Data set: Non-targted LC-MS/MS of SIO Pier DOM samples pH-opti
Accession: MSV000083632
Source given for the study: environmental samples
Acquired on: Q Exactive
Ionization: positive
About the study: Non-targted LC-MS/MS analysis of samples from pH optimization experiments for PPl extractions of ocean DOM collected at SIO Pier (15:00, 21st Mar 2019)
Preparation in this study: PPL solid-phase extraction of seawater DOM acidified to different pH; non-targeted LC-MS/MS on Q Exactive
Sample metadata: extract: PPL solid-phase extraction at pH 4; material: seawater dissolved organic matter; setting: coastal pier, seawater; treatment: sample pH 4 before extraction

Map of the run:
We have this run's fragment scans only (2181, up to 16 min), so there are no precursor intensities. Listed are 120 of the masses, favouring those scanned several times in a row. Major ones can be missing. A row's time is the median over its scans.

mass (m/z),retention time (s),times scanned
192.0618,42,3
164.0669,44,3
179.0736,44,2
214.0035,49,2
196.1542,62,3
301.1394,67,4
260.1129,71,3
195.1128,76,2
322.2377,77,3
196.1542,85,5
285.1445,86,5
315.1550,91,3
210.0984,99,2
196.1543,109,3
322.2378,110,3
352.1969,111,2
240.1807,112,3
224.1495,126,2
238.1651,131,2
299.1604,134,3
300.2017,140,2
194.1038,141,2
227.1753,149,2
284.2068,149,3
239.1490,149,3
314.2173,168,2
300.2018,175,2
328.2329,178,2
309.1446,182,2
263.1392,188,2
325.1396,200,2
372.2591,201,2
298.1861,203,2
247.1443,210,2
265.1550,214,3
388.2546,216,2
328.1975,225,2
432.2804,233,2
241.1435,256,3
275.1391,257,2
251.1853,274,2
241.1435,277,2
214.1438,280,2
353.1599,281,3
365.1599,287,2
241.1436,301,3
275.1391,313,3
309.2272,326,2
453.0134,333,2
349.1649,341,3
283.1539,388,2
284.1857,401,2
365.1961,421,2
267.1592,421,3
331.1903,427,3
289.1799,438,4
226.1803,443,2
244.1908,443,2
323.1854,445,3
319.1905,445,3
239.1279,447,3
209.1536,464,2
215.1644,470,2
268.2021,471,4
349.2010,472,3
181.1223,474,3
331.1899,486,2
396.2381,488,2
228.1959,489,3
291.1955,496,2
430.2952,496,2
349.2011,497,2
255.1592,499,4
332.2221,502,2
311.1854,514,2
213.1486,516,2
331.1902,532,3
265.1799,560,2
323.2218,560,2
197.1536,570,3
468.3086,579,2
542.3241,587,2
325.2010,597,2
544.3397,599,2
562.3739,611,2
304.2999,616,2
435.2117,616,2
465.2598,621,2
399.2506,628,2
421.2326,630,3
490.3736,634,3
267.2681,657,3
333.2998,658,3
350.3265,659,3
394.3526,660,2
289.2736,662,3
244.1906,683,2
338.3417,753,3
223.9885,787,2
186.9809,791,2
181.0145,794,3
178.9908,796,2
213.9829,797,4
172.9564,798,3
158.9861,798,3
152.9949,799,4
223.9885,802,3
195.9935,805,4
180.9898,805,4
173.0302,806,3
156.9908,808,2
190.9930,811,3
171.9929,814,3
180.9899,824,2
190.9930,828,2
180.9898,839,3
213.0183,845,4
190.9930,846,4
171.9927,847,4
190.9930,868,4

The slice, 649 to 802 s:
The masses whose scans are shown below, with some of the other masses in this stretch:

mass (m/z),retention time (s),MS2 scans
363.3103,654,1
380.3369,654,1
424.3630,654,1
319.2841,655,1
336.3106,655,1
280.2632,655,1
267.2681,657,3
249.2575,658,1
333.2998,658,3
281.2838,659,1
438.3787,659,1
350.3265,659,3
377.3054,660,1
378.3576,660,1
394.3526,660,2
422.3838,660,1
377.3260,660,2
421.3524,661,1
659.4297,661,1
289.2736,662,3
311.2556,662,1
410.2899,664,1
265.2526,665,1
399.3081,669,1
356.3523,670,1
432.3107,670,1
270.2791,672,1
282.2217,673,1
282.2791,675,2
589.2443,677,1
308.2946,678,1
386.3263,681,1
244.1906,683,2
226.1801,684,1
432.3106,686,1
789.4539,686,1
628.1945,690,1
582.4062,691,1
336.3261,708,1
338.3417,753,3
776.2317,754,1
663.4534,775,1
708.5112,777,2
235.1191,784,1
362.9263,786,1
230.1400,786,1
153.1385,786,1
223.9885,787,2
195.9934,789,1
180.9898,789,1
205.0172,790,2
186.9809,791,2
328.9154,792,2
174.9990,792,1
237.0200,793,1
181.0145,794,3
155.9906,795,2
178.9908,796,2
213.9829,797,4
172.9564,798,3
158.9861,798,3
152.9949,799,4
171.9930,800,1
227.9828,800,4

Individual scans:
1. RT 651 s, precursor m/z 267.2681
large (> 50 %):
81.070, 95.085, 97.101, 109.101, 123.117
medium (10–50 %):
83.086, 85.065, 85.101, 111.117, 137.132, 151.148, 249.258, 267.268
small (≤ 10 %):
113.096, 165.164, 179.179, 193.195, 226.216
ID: Ion formula C18H35O+; adduct and structure open. (p = 1.00)

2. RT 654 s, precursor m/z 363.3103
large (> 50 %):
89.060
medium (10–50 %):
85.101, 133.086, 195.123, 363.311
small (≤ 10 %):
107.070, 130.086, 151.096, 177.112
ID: Ion formula C20H43O5+; adduct and structure open. (p = 1.00) Class: Organooxygen compounds.

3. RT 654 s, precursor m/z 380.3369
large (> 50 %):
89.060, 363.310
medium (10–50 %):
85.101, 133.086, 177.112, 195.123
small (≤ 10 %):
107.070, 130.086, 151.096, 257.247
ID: Neutral losses: NH3 to 363.310. [M+NH4]+ of C20H42O5; probably 3,6,9,12-Tetraoxatetracosan-1-ol, CCCCCCCCCCCCOCCOCCOCCOCCO or a near isomer. (p = 0.83)

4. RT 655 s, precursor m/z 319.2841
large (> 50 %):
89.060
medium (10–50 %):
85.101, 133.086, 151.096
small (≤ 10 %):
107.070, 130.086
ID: [M+H]+, C18H38O4, CCCCCCCCCCCCOCCOCCOCCO, Triethylene Glycol Monododecyl Ether [level 2] Chain isomers are possible.

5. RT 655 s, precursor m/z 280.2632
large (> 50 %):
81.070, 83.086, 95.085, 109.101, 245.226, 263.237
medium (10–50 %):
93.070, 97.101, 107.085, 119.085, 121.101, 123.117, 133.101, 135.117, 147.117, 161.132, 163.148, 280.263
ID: Ion formula C18H34NO+; adduct and structure open. (p = 0.99) Class: Fatty Acyls.

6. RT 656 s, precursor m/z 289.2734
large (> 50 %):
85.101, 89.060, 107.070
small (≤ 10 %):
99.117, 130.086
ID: Likely formula C17H36O3 ([M+H]+, ion C17H37O3+). (p = 0.98).
Structure candidates for C17H36O3 [M+H]+, most likely first:
0.10 2-(2-tridecoxyethoxy)ethanol, CCCCCCCCCCCCCOCCOCCO
0.90 other

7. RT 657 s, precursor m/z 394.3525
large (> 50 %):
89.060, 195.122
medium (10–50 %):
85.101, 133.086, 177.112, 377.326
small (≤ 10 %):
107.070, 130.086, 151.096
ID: Likely formula C21H44O5 ([M+NH4]+, ion C21H48NO5+). (p = 0.96). Class: Organooxygen compounds.
Structure candidates for C21H44O5 [M+NH4]+, most likely first:
0.13 2-[2-[2-(2-tridecoxyethoxy)ethoxy]ethoxy]ethanol, CCCCCCCCCCCCCOCCOCCOCCOCCO
0.06 2-[2-[2-(2-tridecan-7-yloxyethoxy)ethoxy]ethoxy]ethanol, CCCCCCC(CCCCCC)OCCOCCOCCOCCO
0.04 CCCCCCCCCCCC(C)OCCOCCOCCOCCO (in silico)
0.77 other

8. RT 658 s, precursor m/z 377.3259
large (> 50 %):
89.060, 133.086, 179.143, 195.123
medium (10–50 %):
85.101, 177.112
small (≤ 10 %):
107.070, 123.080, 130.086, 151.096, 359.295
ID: Comes out with scan 7, and together they fit one molecule, C21H44O5, as [M+NH4]+ there and [M+H]+ here. [M+H]+ of C21H44O5; a weak lead is 2-[2-[2-(2-tridecoxyethoxy)ethoxy]ethoxy]ethanol, CCCCCCCCCCCCCOCCOCCOCCOCCO or something close to it. (p = 0.59) Class: Organooxygen compounds.

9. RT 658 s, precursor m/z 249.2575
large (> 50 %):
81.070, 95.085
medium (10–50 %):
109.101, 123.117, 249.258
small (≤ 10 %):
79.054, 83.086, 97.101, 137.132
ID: Ion formula C18H33+; adduct and structure open. (p = 1.00)

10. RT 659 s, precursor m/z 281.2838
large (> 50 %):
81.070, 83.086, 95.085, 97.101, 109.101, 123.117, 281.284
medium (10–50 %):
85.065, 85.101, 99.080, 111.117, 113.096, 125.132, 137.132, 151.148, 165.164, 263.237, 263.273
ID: Ion formula C19H37O+; adduct and structure open. (p = 1.00)

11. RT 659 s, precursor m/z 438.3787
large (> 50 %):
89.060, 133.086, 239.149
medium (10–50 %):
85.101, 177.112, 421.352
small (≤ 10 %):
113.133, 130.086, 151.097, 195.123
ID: Likely formula C23H48O6 ([M+NH4]+, ion C23H52NO6+). (p = 0.99)

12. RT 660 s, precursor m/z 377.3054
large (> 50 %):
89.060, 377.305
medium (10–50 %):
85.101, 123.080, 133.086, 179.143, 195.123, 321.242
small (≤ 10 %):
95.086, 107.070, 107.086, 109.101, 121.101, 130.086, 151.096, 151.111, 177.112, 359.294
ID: Neutral losses: C4H8 to 321.242. Tentative composition C24H41O3+. (p = 0.79)

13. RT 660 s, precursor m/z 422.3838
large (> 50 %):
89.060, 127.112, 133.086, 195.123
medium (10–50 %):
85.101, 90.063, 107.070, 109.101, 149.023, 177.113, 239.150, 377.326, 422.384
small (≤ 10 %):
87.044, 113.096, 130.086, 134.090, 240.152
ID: Neutral losses: C2H7N to 377.326. Tentative composition C23H52NO5+. (p = 0.56).
Structure candidates for C23H48O5 [M+NH4]+, most likely first:
0.27 2-[2-[2-(2-pentadecoxyethoxy)ethoxy]ethoxy]ethanol, CCCCCCCCCCCCCCCOCCOCCOCCOCCO
0.73 other

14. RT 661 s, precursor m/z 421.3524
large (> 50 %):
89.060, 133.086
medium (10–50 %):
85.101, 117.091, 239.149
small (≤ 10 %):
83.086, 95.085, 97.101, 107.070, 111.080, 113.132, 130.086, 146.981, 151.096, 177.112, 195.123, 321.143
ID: Appears at about the same time as scan 11, and together they fit one molecule, C23H48O6, as [M+NH4]+ there and [M+H]+ here. That would make the ion C23H49O6+.
Structure candidates for C23H48O6 [M+H]+, most likely first:
0.46 2-[2-[2-[2-(2-tridecoxyethoxy)ethoxy]ethoxy]ethoxy]ethanol, CCCCCCCCCCCCCOCCOCCOCCOCCOCCO
0.04 CC(C)CC(C)CC(C)CC(C)COCCOCCOCCOCCOCCO
0.03 CC(C)CC(C)CCCC(C)CCOCCOCCOCCOCCOCCO
0.47 other

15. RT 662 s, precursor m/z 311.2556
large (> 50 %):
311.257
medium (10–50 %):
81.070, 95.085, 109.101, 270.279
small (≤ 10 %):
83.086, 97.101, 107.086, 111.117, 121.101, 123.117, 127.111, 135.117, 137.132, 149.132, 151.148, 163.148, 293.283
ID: Comes out with scan 6, and the two masses fit one molecule, C17H36O3, as [M+H]+ there and [M+Na]+ here. Going by this scan only: Small ions: 109.101 C8H13+, 97.101 C7H13+, 95.085 C7H11+, 83.086 C6H11+, 81.070 C6H9+. No formula scored well. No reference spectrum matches.

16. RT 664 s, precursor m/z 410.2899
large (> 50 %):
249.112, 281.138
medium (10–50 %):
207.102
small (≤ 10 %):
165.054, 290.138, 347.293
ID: Ranked ion formulas (unconfirmed): C23H40NO5+ 0.38. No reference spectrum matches.

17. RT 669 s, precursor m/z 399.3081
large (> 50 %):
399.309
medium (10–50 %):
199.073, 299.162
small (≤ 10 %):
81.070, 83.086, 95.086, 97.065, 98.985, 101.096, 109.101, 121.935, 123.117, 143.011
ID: Ion formula C21H44NaO5+; adduct and structure open. Another ion of the same compound would help confirm this.

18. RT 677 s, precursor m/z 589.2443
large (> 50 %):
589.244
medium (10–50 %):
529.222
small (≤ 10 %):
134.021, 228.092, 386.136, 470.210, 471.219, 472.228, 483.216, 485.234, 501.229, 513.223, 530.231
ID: Neutral losses: C2H4O2 to 529.222. Tentative composition C35H33N4O5+. (p = 0.54).
Structure candidates for C35H32N4O5 [M+H]+, most likely first:
0.27 C=CC1=C(C)c2cc3[nH]c(c(C=CC(=O)O)c3C)c3c4nc(cc5[nH]c(cc1n2)c(C)c5CC)C(C)=C4C(=O)C3C(=O)OC
0.73 other

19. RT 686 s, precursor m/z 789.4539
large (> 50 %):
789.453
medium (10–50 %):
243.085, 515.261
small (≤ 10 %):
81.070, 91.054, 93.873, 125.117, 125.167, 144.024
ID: Small ions: 91.054 C7H7+, 81.070 C6H9+. No formula scored well. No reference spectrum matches.

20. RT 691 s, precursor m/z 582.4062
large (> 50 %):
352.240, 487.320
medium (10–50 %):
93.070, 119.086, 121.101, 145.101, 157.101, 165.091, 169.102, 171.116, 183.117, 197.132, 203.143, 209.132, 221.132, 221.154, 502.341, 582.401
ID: Small ions: 171.116 C13H15+, 165.091 C10H13O2+, 157.101 C12H13+, 121.101 C9H13+, 119.086 C9H11+. No formula scored well. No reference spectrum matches.

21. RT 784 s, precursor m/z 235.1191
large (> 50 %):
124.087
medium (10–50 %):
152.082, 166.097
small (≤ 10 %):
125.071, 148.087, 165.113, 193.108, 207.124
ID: Tentative composition C11H15N4O2+. (p = 0.51)

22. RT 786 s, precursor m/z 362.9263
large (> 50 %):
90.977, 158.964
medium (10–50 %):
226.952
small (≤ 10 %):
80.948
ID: Reads as salt cluster ion. (p = 0.94)

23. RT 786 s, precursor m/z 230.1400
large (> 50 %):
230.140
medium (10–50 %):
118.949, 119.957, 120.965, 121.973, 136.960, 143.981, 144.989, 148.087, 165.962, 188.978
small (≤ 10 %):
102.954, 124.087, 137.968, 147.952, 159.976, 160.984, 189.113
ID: Tentative composition C12H16N5+. The call may need more than this one scan. Some main peaks are unassigned, so the spectrum may be mixed.

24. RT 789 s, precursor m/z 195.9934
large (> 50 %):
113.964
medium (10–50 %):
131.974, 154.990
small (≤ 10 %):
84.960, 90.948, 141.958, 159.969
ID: Reads as inorganic or metal-containing ion. (p = 0.80)

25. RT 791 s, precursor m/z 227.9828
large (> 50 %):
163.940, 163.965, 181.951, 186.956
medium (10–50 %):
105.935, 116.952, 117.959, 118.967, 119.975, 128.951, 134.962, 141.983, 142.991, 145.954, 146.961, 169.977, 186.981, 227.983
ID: Reads as inorganic or metal-containing ion. (p = 0.80)

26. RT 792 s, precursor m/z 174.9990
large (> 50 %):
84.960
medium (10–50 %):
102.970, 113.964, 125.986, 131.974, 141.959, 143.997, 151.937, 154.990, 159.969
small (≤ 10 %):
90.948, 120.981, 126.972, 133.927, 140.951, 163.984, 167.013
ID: Reads as inorganic or metal-containing ion. (p = 0.80)

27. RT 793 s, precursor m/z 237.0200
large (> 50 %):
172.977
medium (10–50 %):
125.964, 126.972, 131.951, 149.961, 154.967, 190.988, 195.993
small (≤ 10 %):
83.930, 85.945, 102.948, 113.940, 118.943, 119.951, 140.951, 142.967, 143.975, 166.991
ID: Reads as inorganic or metal-containing ion. (p = 0.80)

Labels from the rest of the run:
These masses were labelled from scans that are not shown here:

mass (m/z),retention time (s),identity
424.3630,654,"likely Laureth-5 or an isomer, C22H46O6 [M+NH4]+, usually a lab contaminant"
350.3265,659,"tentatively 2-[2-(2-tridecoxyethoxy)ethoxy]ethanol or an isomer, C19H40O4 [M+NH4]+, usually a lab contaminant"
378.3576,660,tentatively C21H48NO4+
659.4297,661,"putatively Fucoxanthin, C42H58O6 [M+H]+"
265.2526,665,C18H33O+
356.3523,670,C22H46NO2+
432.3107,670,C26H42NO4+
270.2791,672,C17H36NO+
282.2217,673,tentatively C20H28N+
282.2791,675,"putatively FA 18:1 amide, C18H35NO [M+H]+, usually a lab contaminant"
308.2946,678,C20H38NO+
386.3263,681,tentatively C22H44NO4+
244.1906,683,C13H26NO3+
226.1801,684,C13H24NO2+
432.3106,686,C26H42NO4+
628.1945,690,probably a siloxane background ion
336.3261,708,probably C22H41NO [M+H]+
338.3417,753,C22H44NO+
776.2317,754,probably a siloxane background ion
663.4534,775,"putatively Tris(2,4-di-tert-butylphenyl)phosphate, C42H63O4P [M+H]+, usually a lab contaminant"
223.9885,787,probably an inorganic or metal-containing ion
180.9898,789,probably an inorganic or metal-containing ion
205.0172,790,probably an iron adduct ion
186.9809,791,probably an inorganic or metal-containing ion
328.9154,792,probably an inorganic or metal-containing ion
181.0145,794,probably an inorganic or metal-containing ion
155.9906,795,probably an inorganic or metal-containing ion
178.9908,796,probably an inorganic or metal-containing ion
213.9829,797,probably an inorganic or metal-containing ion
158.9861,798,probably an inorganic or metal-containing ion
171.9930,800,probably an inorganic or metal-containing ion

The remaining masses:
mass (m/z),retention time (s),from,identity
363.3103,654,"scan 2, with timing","probably [M+H]+ of the molecule that gives 380.3369 (likely 3,6,9,12-Tetraoxatetracosan-1-ol or an isomer), usually a lab contaminant"
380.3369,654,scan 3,"likely 3,6,9,12-Tetraoxatetracosan-1-ol or an isomer, C20H42O5 [M+NH4]+, usually a lab contaminant"
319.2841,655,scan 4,"putatively Triethylene Glycol Monododecyl Ether or an isomer, C18H38O4 [M+H]+, usually a lab contaminant"
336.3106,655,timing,"probably [M+NH4]+ of the molecule that gives 319.2841 (putatively Triethylene Glycol Monododecyl Ether or an isomer), usually a lab contaminant"
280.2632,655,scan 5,C18H34NO+
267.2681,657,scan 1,C18H35O+
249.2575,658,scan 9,C18H33+
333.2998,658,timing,"probably [M+H]+ of the molecule that gives 350.3265 (tentatively 2-[2-(2-tridecoxyethoxy)ethoxy]ethanol or an isomer), usually a lab contaminant"
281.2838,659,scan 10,C19H37O+
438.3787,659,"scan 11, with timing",probably [M+NH4]+ of the molecule that gives 421.3524 (C23H48O6)
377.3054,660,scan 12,tentatively C24H41O3+
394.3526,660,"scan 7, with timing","probably [M+NH4]+ of the molecule that gives 377.3260 (C21H44O5), usually a lab contaminant"
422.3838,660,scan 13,tentatively C23H52NO5+
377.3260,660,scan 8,"tentatively 2-[2-[2-(2-tridecoxyethoxy)ethoxy]ethoxy]ethanol or an isomer, C21H44O5 [M+H]+, usually a lab contaminant"
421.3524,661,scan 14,probably C23H48O6 [M+H]+
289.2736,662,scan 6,probably C17H36O3 [M+H]+
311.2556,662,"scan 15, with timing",probably [M+Na]+ of the molecule that gives 289.2736 (C17H36O3)
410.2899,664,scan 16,unknown
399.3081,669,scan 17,probably C21H44NaO5+
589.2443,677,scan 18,tentatively C35H33N4O5+
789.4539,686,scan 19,unknown
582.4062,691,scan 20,unknown
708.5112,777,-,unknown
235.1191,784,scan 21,tentatively C11H15N4O2+
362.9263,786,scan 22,probably a salt cluster ion
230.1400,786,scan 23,tentatively C12H16N5+ (the spectrum may be mixed)
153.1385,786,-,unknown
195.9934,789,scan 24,probably an inorganic or metal-containing ion
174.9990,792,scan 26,probably an inorganic or metal-containing ion
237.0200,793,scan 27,probably an inorganic or metal-containing ion
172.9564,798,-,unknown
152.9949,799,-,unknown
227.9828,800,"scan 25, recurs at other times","probably an inorganic or metal-containing ion (perhaps background, or a peak's tail)"

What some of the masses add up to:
- At 654 s, 2 masses probably come from one molecule, likely 3,6,9,12-Tetraoxatetracosan-1-ol or an isomer (C20H42O5), usually a lab contaminant: 380.3369 [M+NH4]+ and 363.3103 [M+H]+.
- At 655 s, 2 masses probably come from one molecule, putatively Triethylene Glycol Monododecyl Ether or an isomer (C18H38O4), usually a lab contaminant: 319.2841 [M+H]+ and 336.3106 [M+NH4]+.
- At 659 s, 2 masses probably come from one molecule, tentatively 2-[2-(2-tridecoxyethoxy)ethoxy]ethanol or an isomer (C19H40O4), usually a lab contaminant: 350.3265 [M+NH4]+ and 333.2998 [M+H]+.
- At 660 s, 2 masses probably come from one molecule, tentatively 2-[2-[2-(2-tridecoxyethoxy)ethoxy]ethoxy]ethanol or an isomer (C21H44O5), usually a lab contaminant: 377.3260 [M+H]+ and 394.3526 [M+NH4]+.
- At 661 s, 2 masses probably come from one molecule, C23H48O6: 421.3524 [M+H]+ and 438.3787 [M+NH4]+.
- At 662 s, 2 masses probably come from one molecule, C17H36O3: 289.2736 [M+H]+ and 311.2556 [M+Na]+.